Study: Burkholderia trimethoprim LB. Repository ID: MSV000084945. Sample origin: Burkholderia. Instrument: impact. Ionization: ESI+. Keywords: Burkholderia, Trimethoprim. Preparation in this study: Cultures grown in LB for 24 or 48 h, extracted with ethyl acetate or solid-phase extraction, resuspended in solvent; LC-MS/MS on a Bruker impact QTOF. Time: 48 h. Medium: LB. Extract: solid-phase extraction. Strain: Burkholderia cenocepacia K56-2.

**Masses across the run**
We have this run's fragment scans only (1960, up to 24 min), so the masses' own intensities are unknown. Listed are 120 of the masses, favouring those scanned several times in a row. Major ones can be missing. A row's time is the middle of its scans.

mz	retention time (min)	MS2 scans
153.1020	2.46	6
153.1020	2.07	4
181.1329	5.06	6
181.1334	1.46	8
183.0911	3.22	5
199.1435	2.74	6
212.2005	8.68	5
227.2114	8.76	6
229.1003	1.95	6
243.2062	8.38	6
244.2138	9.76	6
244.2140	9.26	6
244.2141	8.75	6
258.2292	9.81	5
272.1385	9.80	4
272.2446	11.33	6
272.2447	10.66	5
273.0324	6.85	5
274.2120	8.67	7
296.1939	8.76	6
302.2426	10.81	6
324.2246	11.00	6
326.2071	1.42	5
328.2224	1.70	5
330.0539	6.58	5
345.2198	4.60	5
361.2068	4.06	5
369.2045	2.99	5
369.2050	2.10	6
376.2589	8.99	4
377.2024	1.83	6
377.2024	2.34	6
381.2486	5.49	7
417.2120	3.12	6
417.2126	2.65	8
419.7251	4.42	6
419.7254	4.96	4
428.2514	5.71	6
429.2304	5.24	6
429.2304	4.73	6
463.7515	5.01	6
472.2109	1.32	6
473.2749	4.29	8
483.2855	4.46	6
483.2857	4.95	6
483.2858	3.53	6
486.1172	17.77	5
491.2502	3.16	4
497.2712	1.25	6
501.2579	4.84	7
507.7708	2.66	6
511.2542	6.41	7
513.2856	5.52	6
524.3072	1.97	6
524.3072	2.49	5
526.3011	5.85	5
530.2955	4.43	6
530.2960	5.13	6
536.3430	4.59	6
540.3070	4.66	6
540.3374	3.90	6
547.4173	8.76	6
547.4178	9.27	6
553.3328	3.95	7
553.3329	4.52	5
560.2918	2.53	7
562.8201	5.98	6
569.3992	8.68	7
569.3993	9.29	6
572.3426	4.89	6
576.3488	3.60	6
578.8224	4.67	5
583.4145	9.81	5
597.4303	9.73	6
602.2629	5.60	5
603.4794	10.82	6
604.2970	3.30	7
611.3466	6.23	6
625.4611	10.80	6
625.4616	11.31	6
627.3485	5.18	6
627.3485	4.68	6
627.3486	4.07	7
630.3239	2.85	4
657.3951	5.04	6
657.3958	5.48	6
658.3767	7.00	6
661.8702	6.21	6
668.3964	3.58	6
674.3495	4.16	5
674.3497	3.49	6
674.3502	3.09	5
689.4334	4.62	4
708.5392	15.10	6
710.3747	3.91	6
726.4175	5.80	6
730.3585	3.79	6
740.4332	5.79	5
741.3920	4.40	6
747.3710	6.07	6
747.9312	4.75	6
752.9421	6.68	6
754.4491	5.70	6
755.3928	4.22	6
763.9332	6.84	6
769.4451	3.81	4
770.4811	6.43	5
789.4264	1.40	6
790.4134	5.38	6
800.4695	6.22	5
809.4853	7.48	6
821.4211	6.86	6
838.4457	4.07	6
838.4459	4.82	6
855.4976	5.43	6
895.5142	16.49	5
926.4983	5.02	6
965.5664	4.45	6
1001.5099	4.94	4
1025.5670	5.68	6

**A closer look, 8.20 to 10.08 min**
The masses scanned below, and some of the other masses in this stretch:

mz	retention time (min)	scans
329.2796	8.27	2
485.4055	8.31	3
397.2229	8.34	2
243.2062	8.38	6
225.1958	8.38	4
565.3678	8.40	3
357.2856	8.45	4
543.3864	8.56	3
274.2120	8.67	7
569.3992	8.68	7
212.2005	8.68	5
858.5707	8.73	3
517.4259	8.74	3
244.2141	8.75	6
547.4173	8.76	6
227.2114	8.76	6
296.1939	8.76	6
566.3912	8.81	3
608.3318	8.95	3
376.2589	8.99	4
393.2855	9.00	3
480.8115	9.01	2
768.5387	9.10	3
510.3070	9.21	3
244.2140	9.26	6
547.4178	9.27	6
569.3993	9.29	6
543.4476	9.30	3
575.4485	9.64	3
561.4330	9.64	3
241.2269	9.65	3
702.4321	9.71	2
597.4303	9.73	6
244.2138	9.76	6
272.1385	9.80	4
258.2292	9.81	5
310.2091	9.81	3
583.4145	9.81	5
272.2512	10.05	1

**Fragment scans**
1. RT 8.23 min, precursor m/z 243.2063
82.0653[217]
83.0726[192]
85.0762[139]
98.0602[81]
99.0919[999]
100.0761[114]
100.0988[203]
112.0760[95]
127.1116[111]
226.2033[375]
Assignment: Best ion formula, uncertain: C13H27N2O2+.
Fragment ions: m/z 82.0653 C5H8N+; m/z 85.0762 C4H9N2+; m/z 98.0602 C5H8NO+; m/z 99.0919 C5H11N2+; m/z 100.0761 C5H10NO+; m/z 112.0760 C6H10NO+; m/z 127.1116 C8H15O+

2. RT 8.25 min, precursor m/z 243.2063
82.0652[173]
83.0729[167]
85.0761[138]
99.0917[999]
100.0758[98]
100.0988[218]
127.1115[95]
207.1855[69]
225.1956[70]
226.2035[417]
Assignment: Best ion formula, uncertain: C13H27N2O2+.
Fragment ions: m/z 82.0652 C5H8N+; m/z 85.0761 C4H9N2+; m/z 99.0917 C5H11N2+; m/z 100.0758 C5H10NO+; m/z 127.1115 C8H15O+; m/z 207.1855 C13H23N2+; m/z 225.1956 C13H25N2O+

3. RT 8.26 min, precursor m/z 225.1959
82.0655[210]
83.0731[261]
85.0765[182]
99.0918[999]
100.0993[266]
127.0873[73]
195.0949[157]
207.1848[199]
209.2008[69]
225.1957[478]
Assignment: Composition C13H25N2O+; not identified further.
Fragment ions: m/z 82.0655 C5H8N+; m/z 85.0765 C4H9N2+; m/z 99.0918 C5H11N2+; m/z 127.0873 C6H11N2O+; m/z 207.1848 C13H23N2+; m/z 225.1957 C13H25N2O+ precursor

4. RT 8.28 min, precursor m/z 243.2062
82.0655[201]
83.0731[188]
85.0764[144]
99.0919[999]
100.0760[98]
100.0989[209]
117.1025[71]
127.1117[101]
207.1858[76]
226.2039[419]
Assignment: Best ion formula, uncertain: C13H27N2O2+.
Fragment ions: m/z 82.0655 C5H8N+; m/z 85.0764 C4H9N2+; m/z 99.0919 C5H11N2+; m/z 100.0760 C5H10NO+; m/z 117.1025 C5H13N2O+; m/z 127.1117 C8H15O+; m/z 207.1858 C13H23N2+

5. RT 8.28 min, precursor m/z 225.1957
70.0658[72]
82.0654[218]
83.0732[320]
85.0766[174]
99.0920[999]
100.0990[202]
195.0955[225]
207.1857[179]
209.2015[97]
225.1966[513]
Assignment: Composition C13H25N2O+; not identified further.
Fragment ions: m/z 70.0658 C4H8N+; m/z 82.0654 C5H8N+; m/z 85.0766 C4H9N2+; m/z 99.0920 C5H11N2+; m/z 207.1857 C13H23N2+; m/z 225.1966 C13H25N2O+ precursor

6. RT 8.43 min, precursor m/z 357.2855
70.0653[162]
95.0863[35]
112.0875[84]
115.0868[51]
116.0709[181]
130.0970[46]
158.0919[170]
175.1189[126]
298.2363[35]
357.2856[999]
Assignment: [M+H]+ of C18H36N4O3. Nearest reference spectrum Arg-C12:0, CCCCCCCCCCCC(=O)NC(CCCN=C(N)N)C(=O)O; the fit is partial, so an isomer is as likely. Branching and double-bond position are not determined by this spectrum.
Fragment ions: m/z 70.0653 C4H8N+; m/z 95.0863 C7H11+; m/z 112.0875 C5H10N3+; m/z 115.0868 C5H11N2O+; m/z 116.0709 C5H10NO2+; m/z 130.0970 C5H12N3O+; m/z 158.0919 C6H12N3O2+; m/z 175.1189 C6H15N4O2+; m/z 357.2856 C18H37N4O3+ precursor

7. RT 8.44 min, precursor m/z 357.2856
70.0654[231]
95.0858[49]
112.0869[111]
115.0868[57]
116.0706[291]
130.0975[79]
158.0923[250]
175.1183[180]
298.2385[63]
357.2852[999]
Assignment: [M+H]+, C18H36N4O3, CCCCCCCCCCCC(=O)NC(CCCN=C(N)N)C(=O)O, Arg-C12:0 [level 2] The spectrum does not place double bonds or branches.
Fragment ions: m/z 70.0654 C4H8N+; m/z 95.0858 C7H11+; m/z 112.0869 C5H10N3+; m/z 115.0868 C5H11N2O+; m/z 116.0706 C5H10NO2+; m/z 130.0975 C5H12N3O+; m/z 158.0923 C6H12N3O2+; m/z 175.1183 C6H15N4O2+; m/z 298.2385 C17H32NO3+; m/z 357.2852 C18H37N4O3+ precursor

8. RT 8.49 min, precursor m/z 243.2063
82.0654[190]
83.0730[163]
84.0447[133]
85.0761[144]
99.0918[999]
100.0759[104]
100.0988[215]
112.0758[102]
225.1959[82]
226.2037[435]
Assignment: Best ion formula, uncertain: C13H27N2O2+.
Fragment ions: m/z 82.0654 C5H8N+; m/z 84.0447 C4H6NO+; m/z 85.0761 C4H9N2+; m/z 99.0918 C5H11N2+; m/z 100.0759 C5H10NO+; m/z 112.0758 C6H10NO+; m/z 225.1959 C13H25N2O+

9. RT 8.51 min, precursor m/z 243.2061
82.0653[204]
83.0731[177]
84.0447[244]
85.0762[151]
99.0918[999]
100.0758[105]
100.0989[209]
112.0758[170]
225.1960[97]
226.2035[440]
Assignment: Best ion formula, uncertain: C13H27N2O2+.
Fragment ions: m/z 82.0653 C5H8N+; m/z 84.0447 C4H6NO+; m/z 85.0762 C4H9N2+; m/z 99.0918 C5H11N2+; m/z 100.0758 C5H10NO+; m/z 112.0758 C6H10NO+; m/z 225.1960 C13H25N2O+

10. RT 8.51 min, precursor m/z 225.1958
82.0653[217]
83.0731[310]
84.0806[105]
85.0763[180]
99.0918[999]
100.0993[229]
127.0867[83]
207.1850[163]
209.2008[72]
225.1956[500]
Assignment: Composition C13H25N2O+; not identified further.
Fragment ions: m/z 82.0653 C5H8N+; m/z 84.0806 C5H10N+; m/z 85.0763 C4H9N2+; m/z 99.0918 C5H11N2+; m/z 127.0867 C6H11N2O+; m/z 207.1850 C13H23N2+; m/z 225.1956 C13H25N2O+ precursor

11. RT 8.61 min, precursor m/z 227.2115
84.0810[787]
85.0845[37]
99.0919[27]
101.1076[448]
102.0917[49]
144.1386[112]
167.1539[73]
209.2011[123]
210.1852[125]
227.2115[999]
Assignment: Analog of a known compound (CCCCCCCC(=O)NCCCCCN); mass difference -2.0157, -H2. Formula C13H26N2O, [M+H]+. Most simply two fewer hydrogens (one more ring or double bond), position undetermined. The scaffold is a hypothesis.
Fragment ions: m/z 84.0810 C5H10N+; m/z 101.1076 C5H13N2+; m/z 144.1386 C8H18NO+; m/z 210.1852 C13H24NO+; m/z 227.2115 C13H27N2O+ precursor

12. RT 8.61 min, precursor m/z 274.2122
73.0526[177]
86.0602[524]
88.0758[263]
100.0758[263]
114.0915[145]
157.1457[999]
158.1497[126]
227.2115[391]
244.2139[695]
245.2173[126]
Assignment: Putatively Fragin (C13H27N3O3, [M+H]+): CCCCCCCC(=O)NCC(C(C)C)[N+]([O-])=NO.
Fragment ions: m/z 86.0602 C4H8NO+; m/z 88.0758 C4H10NO+; m/z 100.0758 C5H10NO+; m/z 114.0915 C6H12NO+

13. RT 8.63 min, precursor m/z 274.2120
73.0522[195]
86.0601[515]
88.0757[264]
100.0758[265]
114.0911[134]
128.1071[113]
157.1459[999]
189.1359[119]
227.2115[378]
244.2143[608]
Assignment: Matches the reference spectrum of Fragin. Formula C13H27N3O3, ion [M+H]+, structure CCCCCCCC(=O)NCC(C(C)C)[N+]([O-])=NO. Regioisomers cannot be ruled out by MS2.
Fragment ions: m/z 86.0601 C4H8NO+; m/z 88.0757 C4H10NO+; m/z 100.0758 C5H10NO+; m/z 114.0911 C6H12NO+; m/z 128.1071 C7H14NO+

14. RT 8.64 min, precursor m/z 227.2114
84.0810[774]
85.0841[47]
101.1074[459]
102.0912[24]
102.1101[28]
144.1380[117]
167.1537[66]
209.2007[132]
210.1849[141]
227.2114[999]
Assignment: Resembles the [M+H]+ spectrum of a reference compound (CCCCCCCC(=O)NCCCCCN, m/z 229.2274); the precursor differs by -H2. Ion C13H27N2O+, neutral C13H26N2O. Reads as two fewer hydrogens (one more ring or double bond). Treat the relationship as a lead only.
Fragment ions: m/z 84.0810 C5H10N+; m/z 101.1074 C5H13N2+; m/z 144.1380 C8H18NO+; m/z 210.1849 C13H24NO+; m/z 227.2114 C13H27N2O+ precursor

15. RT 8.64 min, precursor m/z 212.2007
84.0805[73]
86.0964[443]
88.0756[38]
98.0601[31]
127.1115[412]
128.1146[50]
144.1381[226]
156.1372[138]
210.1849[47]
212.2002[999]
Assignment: C13H26NO+; most likely C13H25NO as [M+H]+. No structure assigned.
Ranked candidates for C13H25NO [M+H]+: C=CCCCNC(=O)CCCCCCC (in silico), p=12%; 1-(2-methylpyrrolidin-1-yl)octan-1-one, CCCCCCCC(=O)N1CCCC1C, p=4%; none of these, p=84%
Fragment ions: m/z 84.0805 C5H10N+; m/z 86.0964 C5H12N+; m/z 88.0756 C4H10NO+; m/z 98.0601 C5H8NO+; m/z 127.1115 C8H15O+; m/z 144.1381 C8H18NO+; m/z 212.2002 C13H26NO+ precursor

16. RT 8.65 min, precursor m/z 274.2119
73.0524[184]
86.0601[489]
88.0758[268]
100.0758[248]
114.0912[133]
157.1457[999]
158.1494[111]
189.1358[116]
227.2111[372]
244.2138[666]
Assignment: Putatively Fragin (C13H27N3O3, [M+H]+): CCCCCCCC(=O)NCC(C(C)C)[N+]([O-])=NO.
Fragment ions: m/z 86.0601 C4H8NO+; m/z 88.0758 C4H10NO+; m/z 100.0758 C5H10NO+; m/z 114.0912 C6H12NO+

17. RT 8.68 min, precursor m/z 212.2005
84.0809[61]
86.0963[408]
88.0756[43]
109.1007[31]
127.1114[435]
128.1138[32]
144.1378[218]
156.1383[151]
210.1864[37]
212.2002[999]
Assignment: C13H26NO+; most likely C13H25NO as [M+H]+. No structure assigned.
Ranked candidates for C13H25NO [M+H]+: C=CCCCNC(=O)CCCCCCC (in silico), p=12%; 1-(2-methylpyrrolidin-1-yl)octan-1-one, CCCCCCCC(=O)N1CCCC1C, p=4%; none of these, p=84%
Fragment ions: m/z 84.0809 C5H10N+; m/z 86.0963 C5H12N+; m/z 88.0756 C4H10NO+; m/z 109.1007 C8H13+; m/z 127.1114 C8H15O+; m/z 144.1378 C8H18NO+; m/z 156.1383 C9H18NO+; m/z 212.2002 C13H26NO+ precursor

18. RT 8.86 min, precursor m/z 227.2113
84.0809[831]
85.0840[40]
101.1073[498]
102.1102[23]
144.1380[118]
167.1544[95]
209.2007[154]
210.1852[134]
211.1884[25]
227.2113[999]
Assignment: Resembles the [M+H]+ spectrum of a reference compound (CCCCCCCC(=O)NCCCCCN, m/z 229.2274); the precursor differs by -H2. That gives C13H26N2O ([M+H]+). Suggests two fewer hydrogens (one more ring or double bond). The link is tentative.
Fragment ions: m/z 84.0809 C5H10N+; m/z 101.1073 C5H13N2+; m/z 144.1380 C8H18NO+; m/z 210.1852 C13H24NO+; m/z 227.2113 C13H27N2O+ precursor

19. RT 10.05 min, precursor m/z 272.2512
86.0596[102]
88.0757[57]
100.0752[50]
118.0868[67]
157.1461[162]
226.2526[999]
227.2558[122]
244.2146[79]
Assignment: No confident match or formula.

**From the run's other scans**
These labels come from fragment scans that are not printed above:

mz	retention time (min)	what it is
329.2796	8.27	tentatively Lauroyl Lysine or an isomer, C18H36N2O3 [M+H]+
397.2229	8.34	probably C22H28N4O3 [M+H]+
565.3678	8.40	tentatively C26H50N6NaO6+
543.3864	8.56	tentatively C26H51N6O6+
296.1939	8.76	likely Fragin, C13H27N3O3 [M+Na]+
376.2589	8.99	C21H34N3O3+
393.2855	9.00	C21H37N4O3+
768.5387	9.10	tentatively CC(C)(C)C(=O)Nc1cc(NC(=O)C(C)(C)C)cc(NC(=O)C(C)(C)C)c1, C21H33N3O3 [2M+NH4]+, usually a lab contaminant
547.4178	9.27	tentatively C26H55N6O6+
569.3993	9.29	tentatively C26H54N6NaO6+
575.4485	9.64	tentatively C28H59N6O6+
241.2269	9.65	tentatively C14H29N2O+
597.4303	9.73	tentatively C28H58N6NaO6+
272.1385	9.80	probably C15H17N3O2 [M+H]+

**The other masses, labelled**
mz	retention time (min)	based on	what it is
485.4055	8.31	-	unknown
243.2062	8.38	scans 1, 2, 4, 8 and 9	tentatively C13H27N2O2+
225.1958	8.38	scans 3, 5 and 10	C13H25N2O+
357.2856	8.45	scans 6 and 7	putatively Arg-C12:0 or an isomer, C18H36N4O3 [M+H]+
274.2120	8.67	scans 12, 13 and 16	putatively Fragin, C13H27N3O3 [M+H]+
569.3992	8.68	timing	probably [2M+Na]+ of the molecule that gives 274.2120 (putatively Fragin)
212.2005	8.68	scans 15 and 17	probably C13H25NO [M+H]+
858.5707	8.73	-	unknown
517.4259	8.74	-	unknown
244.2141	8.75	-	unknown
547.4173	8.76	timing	probably [2M+H]+ of the molecule that gives 274.2120 (putatively Fragin)
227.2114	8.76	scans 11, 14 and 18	probably C13H26N2O [M+H]+
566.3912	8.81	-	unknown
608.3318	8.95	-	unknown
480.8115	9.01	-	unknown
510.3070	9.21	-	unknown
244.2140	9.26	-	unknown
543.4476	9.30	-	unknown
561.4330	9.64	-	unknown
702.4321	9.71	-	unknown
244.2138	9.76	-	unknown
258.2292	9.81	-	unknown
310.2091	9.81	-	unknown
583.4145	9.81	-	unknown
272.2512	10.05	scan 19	unknown

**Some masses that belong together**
- At 8.67 min, 3 masses probably come from one molecule, putatively Fragin (C13H27N3O3): 274.2120 [M+H]+, 547.4173 [2M+H]+ and 569.3992 [2M+Na]+.